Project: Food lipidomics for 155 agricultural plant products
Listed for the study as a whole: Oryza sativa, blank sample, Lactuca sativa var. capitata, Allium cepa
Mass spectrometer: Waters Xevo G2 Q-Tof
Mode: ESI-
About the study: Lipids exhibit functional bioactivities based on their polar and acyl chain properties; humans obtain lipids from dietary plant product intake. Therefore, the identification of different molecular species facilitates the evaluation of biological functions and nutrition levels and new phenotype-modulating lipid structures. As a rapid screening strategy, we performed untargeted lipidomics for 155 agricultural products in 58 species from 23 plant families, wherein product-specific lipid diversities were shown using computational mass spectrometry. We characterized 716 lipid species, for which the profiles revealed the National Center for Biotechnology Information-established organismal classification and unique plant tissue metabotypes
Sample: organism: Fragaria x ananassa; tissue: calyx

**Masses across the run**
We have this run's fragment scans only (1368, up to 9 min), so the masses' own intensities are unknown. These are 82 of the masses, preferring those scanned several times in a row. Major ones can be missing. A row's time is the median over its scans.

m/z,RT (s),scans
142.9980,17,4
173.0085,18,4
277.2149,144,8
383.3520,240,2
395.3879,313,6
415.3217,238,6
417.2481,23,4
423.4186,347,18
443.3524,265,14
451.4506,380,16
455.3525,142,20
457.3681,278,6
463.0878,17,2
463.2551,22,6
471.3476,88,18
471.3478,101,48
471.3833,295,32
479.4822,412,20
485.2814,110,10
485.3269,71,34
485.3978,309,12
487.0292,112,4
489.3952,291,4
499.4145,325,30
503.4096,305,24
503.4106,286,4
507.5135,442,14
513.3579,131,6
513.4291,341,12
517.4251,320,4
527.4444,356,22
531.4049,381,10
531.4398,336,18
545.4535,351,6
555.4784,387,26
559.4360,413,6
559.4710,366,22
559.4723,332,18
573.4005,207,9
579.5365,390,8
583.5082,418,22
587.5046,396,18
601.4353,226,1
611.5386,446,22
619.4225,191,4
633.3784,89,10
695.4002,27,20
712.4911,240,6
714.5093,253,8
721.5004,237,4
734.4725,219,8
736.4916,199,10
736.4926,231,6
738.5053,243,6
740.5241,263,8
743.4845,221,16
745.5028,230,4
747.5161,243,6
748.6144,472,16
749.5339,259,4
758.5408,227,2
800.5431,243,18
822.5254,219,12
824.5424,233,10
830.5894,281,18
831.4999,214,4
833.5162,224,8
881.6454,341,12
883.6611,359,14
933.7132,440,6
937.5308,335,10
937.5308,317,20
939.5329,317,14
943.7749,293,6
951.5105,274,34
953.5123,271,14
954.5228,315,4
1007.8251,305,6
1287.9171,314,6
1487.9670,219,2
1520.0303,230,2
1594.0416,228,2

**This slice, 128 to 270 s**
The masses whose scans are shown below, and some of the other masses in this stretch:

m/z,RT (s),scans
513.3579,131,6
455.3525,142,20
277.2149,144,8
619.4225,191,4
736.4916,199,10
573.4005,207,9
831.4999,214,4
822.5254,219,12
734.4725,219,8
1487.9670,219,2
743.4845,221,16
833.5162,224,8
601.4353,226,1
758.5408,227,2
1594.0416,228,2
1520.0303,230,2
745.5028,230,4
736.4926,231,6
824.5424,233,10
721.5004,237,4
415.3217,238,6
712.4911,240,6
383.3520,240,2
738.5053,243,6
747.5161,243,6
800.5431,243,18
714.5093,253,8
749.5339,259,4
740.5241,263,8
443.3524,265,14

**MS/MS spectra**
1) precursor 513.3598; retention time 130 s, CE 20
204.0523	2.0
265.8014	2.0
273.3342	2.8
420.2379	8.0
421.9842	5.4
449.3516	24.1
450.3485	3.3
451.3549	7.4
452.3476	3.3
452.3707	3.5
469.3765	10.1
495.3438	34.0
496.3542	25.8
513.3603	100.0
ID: [M-H]- of C32H50O5; best candidate, uncertain: 3-O-Acetyl-16alpha-hydroxytrametenolic acid, CC(=O)OC1CCC2(C)C3=C(CCC2C1(C)C)C1(C)CC(O)C(C(CCC=C(C)C)C(=O)O)C1(C)CC3. A better scan would help confirm this.
Chance of each structure for C32H50O5 [M-H]-: 3-O-Acetyl-16alpha-hydroxytrametenolic acid, CC(=O)OC1CCC2(C)C3=C(CCC2C1(C)C)C1(C)CC(O)C(C(CCC=C(C)C)C(=O)O)C1(C)CC3: 0.53; CC(=O)OC1CCC2(C)C(CCC3(C)C2CC=C2C4C(C(=O)O)(CCC(C)C4(C)O)CCC23C)C1(C)C: 0.11; none of these: 0.36
Fragment ions: 495.3438: C32H47O4- (loss of H2O); 513.3603: precursor

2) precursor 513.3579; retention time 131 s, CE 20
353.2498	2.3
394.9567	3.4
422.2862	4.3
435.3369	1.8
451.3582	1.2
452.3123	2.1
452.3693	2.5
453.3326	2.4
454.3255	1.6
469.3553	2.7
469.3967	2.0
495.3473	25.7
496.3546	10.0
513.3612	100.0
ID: Ion formula probably C32H49O5-.
Fragment ions: 353.2498: C24H33O2- (loss of C8H16O3); 451.3582: C31H47O2- (loss of CH2O3); 453.3326: C30H45O3- (loss of C2H4O2); 495.3473: C32H47O4- (loss of H2O); 513.3612: precursor

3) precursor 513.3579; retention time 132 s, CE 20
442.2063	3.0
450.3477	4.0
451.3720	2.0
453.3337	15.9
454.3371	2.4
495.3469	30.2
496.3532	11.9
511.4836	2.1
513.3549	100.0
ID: Ion formula probably C32H49O5-.
Fragment ions: 453.3337: C30H45O3- (loss of C2H4O2); 495.3469: C32H47O4- (loss of H2O); 513.3549: precursor

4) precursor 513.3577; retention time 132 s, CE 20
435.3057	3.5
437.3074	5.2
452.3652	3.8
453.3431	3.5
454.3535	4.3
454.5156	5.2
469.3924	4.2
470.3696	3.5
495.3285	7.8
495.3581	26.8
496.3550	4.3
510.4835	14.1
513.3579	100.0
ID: Ion formula probably C32H49O5-.

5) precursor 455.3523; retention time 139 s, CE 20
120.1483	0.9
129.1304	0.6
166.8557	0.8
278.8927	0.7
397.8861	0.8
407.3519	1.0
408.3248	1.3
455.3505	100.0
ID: Ion formula probably C30H47O3-.

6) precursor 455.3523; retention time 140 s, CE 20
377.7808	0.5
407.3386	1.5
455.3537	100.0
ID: Ion formula C30H47O3-; adduct and structure open. A better scan would help confirm this.

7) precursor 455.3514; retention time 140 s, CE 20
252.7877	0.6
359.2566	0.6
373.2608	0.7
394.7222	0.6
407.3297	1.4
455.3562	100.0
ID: Ion formula probably C30H47O3-.
Fragment ions: 359.2566: C23H35O3- (loss of C7H12); 407.3297: C29H43O- (loss of CH4O2); 455.3562: precursor

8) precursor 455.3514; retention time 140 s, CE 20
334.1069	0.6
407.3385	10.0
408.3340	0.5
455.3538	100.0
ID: Ion formula C30H47O3-; adduct and structure open. A better scan would help confirm this.

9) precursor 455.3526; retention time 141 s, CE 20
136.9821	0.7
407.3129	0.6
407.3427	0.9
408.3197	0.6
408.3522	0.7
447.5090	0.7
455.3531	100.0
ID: Ion formula probably C30H47O3-. A better scan would help confirm this.

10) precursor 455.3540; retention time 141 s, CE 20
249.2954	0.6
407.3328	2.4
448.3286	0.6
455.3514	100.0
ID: Ion formula probably C30H47O3-.
Fragment ions: 407.3328: C29H43O- (loss of CH4O2); 455.3514: precursor

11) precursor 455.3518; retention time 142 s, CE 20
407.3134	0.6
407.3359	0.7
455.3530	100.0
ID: Ion formula C30H47O3-; adduct and structure open. A better scan would help confirm this.

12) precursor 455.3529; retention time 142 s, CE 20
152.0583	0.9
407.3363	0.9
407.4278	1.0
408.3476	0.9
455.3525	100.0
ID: Ion formula C30H47O3-; adduct and structure open. A better scan would help confirm this.

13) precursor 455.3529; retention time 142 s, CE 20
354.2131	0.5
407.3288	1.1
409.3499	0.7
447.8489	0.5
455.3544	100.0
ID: Ion formula C30H47O3-; adduct and structure open.
Fragment ions: 407.3288: C29H43O- (loss of CH4O2); 409.3499: C29H45O- (loss of CH2O2); 455.3544: precursor

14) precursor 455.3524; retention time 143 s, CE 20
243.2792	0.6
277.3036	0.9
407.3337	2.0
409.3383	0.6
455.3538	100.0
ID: Ion formula C30H47O3-; adduct and structure open.

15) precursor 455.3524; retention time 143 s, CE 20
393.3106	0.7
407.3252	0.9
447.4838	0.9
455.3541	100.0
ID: Ion formula probably C30H47O3-.

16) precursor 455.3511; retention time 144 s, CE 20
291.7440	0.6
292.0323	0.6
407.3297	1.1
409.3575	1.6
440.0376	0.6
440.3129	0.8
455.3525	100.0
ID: Ion formula probably C30H47O3-. A better scan would help confirm this.

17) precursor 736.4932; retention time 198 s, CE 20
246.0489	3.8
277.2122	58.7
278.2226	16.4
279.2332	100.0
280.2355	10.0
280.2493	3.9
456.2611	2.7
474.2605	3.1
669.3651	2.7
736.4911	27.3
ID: Ion C41H71NO8P-, likely [M-H]- of C41H72NO8P; structure open.
Fragment ions: 279.2332: C18H31O2-; 736.4911: precursor

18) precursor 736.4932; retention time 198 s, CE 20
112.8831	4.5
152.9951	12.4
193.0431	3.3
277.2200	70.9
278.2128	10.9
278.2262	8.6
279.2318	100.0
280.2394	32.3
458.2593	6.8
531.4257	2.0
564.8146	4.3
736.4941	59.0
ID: Ion C41H71NO8P-, likely [M-H]- of C41H72NO8P; structure open. Class: Glycerophospholipids.
Fragment ions: 152.9951: C3H6O5P-; 278.2128: C17H28NO2-; 279.2318: C18H31O2-; 736.4941: precursor

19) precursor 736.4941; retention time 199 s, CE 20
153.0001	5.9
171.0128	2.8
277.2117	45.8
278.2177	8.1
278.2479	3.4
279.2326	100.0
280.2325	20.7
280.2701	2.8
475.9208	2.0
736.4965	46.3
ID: Ion C41H71NO8P-, likely [M-H]- of C41H72NO8P; structure open.
Fragment ions: 279.2326: C18H31O2-; 736.4965: precursor

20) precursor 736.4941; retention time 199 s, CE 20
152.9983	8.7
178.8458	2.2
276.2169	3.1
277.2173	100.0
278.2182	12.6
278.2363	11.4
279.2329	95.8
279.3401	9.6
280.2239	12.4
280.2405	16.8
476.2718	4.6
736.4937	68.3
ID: Ion C41H71NO8P-, likely [M-H]- of C41H72NO8P; structure open.
Fragment ions: 277.2173: C18H29O2-; 279.2329: C18H31O2-; 736.4937: precursor

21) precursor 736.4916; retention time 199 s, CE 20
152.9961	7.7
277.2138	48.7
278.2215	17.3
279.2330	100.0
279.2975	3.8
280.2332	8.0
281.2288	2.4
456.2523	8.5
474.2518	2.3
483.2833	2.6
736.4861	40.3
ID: Ion C41H71NO8P-, likely [M-H]- of C41H72NO8P; structure open.
Fragment ions: 152.9961: C3H6O5P-; 279.2330: C18H31O2-; 456.2523: C23H39NO6P-; 736.4861: precursor

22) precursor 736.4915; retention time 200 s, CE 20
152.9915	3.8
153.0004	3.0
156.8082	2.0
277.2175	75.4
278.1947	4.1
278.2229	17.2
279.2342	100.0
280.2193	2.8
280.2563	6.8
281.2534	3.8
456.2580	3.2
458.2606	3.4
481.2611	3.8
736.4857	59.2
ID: Ion C41H71NO8P-, likely [M-H]- of C41H72NO8P; structure open.
Fragment ions: 277.2175: C18H29O2-; 278.1947: C13H28NO5-; 279.2342: C18H31O2-; 736.4857: precursor

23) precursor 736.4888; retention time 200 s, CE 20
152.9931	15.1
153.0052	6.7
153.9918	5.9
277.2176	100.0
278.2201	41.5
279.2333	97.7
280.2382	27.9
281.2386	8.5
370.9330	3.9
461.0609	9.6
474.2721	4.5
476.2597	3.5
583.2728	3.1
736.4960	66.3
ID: Ion C41H71NO8P-, likely [M-H]- of C41H72NO8P; structure open. Class: Glycerophospholipids.
Fragment ions: 153.9918: C2H5NO5P-; 277.2176: C18H29O2-; 279.2333: C18H31O2-; 736.4960: precursor

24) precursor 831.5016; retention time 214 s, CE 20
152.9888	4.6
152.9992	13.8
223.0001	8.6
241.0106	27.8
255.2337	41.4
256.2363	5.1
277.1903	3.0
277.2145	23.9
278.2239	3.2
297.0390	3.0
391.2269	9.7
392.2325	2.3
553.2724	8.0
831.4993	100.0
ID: Fragments are those of a phosphatidylinositol. Mass fits PI 16:0_18:3, C43H77O13P, as [M-H]-.
Fragment ions: 223.0001: C6H8O7P-; 241.0106: C6H10O8P-; 255.2337: C16H31O2-; 277.2145: C18H29O2-; 553.2724: C25H46O11P-; 831.4993: precursor

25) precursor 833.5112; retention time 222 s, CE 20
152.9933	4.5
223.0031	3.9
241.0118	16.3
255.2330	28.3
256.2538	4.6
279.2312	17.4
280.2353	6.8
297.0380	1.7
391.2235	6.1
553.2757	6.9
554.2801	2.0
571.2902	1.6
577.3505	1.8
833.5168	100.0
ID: Ion formula C43H78O13P-; adduct and structure open.
Fragment ions: 255.2330: C16H31O2-; 279.2312: C18H31O2-; 391.2235: C19H36O6P-; 553.2757: C25H46O11P-; 571.2902: C25H48O12P-; 577.3505: C29H54O9P-; 833.5168: precursor

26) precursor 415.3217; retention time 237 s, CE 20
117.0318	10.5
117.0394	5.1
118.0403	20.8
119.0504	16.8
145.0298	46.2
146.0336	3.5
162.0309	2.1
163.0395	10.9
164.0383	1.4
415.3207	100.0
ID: Tentatively Octadecyl cis-p-coumarate, CCCCCCCCCCCCCCCCCCOC(=O)C=Cc1ccc(O)cc1 or a related isomer (C27H44O3, [M-H]-). Class: Cinnamic acids and derivatives.
Fragment ions: 119.0504: C8H7O-; 145.0298: C9H5O2-; 163.0395: C9H7O3-; 415.3207: precursor

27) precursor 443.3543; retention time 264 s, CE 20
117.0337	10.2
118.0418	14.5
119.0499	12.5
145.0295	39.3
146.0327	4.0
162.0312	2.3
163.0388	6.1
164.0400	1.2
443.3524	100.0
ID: [M-H]- of C29H48O3; probably icosyl (E)-3-(4-hydroxyphenyl)prop-2-enoate, CCCCCCCCCCCCCCCCCCCCOC(=O)C=Cc1ccc(O)cc1 or a near isomer.
Fragment ions: 117.0337: C8H5O-; 119.0499: C8H7O-; 145.0295: C9H5O2-; 163.0388: C9H7O3-; 443.3524: precursor

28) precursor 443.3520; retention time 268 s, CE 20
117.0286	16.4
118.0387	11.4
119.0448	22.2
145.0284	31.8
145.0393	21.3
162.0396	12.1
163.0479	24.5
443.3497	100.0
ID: Ion formula C29H47O3-; adduct and structure open. A better scan would help confirm this.

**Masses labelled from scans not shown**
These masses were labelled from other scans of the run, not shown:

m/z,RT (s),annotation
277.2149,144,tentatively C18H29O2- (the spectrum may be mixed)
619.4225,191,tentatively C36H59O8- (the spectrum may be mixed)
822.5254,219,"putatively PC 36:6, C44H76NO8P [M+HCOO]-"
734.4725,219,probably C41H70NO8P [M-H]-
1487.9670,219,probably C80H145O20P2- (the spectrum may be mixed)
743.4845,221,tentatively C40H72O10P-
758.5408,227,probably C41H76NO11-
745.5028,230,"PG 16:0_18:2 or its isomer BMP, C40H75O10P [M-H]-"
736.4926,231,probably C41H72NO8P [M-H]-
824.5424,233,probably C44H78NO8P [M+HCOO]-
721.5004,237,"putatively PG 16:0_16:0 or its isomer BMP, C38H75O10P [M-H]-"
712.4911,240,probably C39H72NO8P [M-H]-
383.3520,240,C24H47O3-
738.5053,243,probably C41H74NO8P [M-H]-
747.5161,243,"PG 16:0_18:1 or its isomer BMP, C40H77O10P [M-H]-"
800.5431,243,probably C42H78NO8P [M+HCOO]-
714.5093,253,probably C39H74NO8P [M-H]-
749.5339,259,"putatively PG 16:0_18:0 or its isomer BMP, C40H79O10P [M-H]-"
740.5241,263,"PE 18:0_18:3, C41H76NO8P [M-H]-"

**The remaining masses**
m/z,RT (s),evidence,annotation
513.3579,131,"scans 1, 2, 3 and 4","tentatively 3-O-Acetyl-16alpha-hydroxytrametenolic acid, C32H50O5 [M-H]-"
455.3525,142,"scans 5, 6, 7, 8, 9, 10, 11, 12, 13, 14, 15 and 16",tentatively C30H47O3-
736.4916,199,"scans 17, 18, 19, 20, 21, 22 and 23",probably C41H72NO8P [M-H]-
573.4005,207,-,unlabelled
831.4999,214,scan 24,"PI 16:0_18:3, C43H77O13P [M-H]-"
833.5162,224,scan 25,C43H78O13P-
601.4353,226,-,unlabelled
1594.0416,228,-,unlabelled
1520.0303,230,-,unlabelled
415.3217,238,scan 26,"tentatively Octadecyl cis-p-coumarate or an isomer, C27H44O3 [M-H]-"
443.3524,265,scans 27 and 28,"likely icosyl (E)-3-(4-hydroxyphenyl)prop-2-enoate or an isomer, C29H48O3 [M-H]-"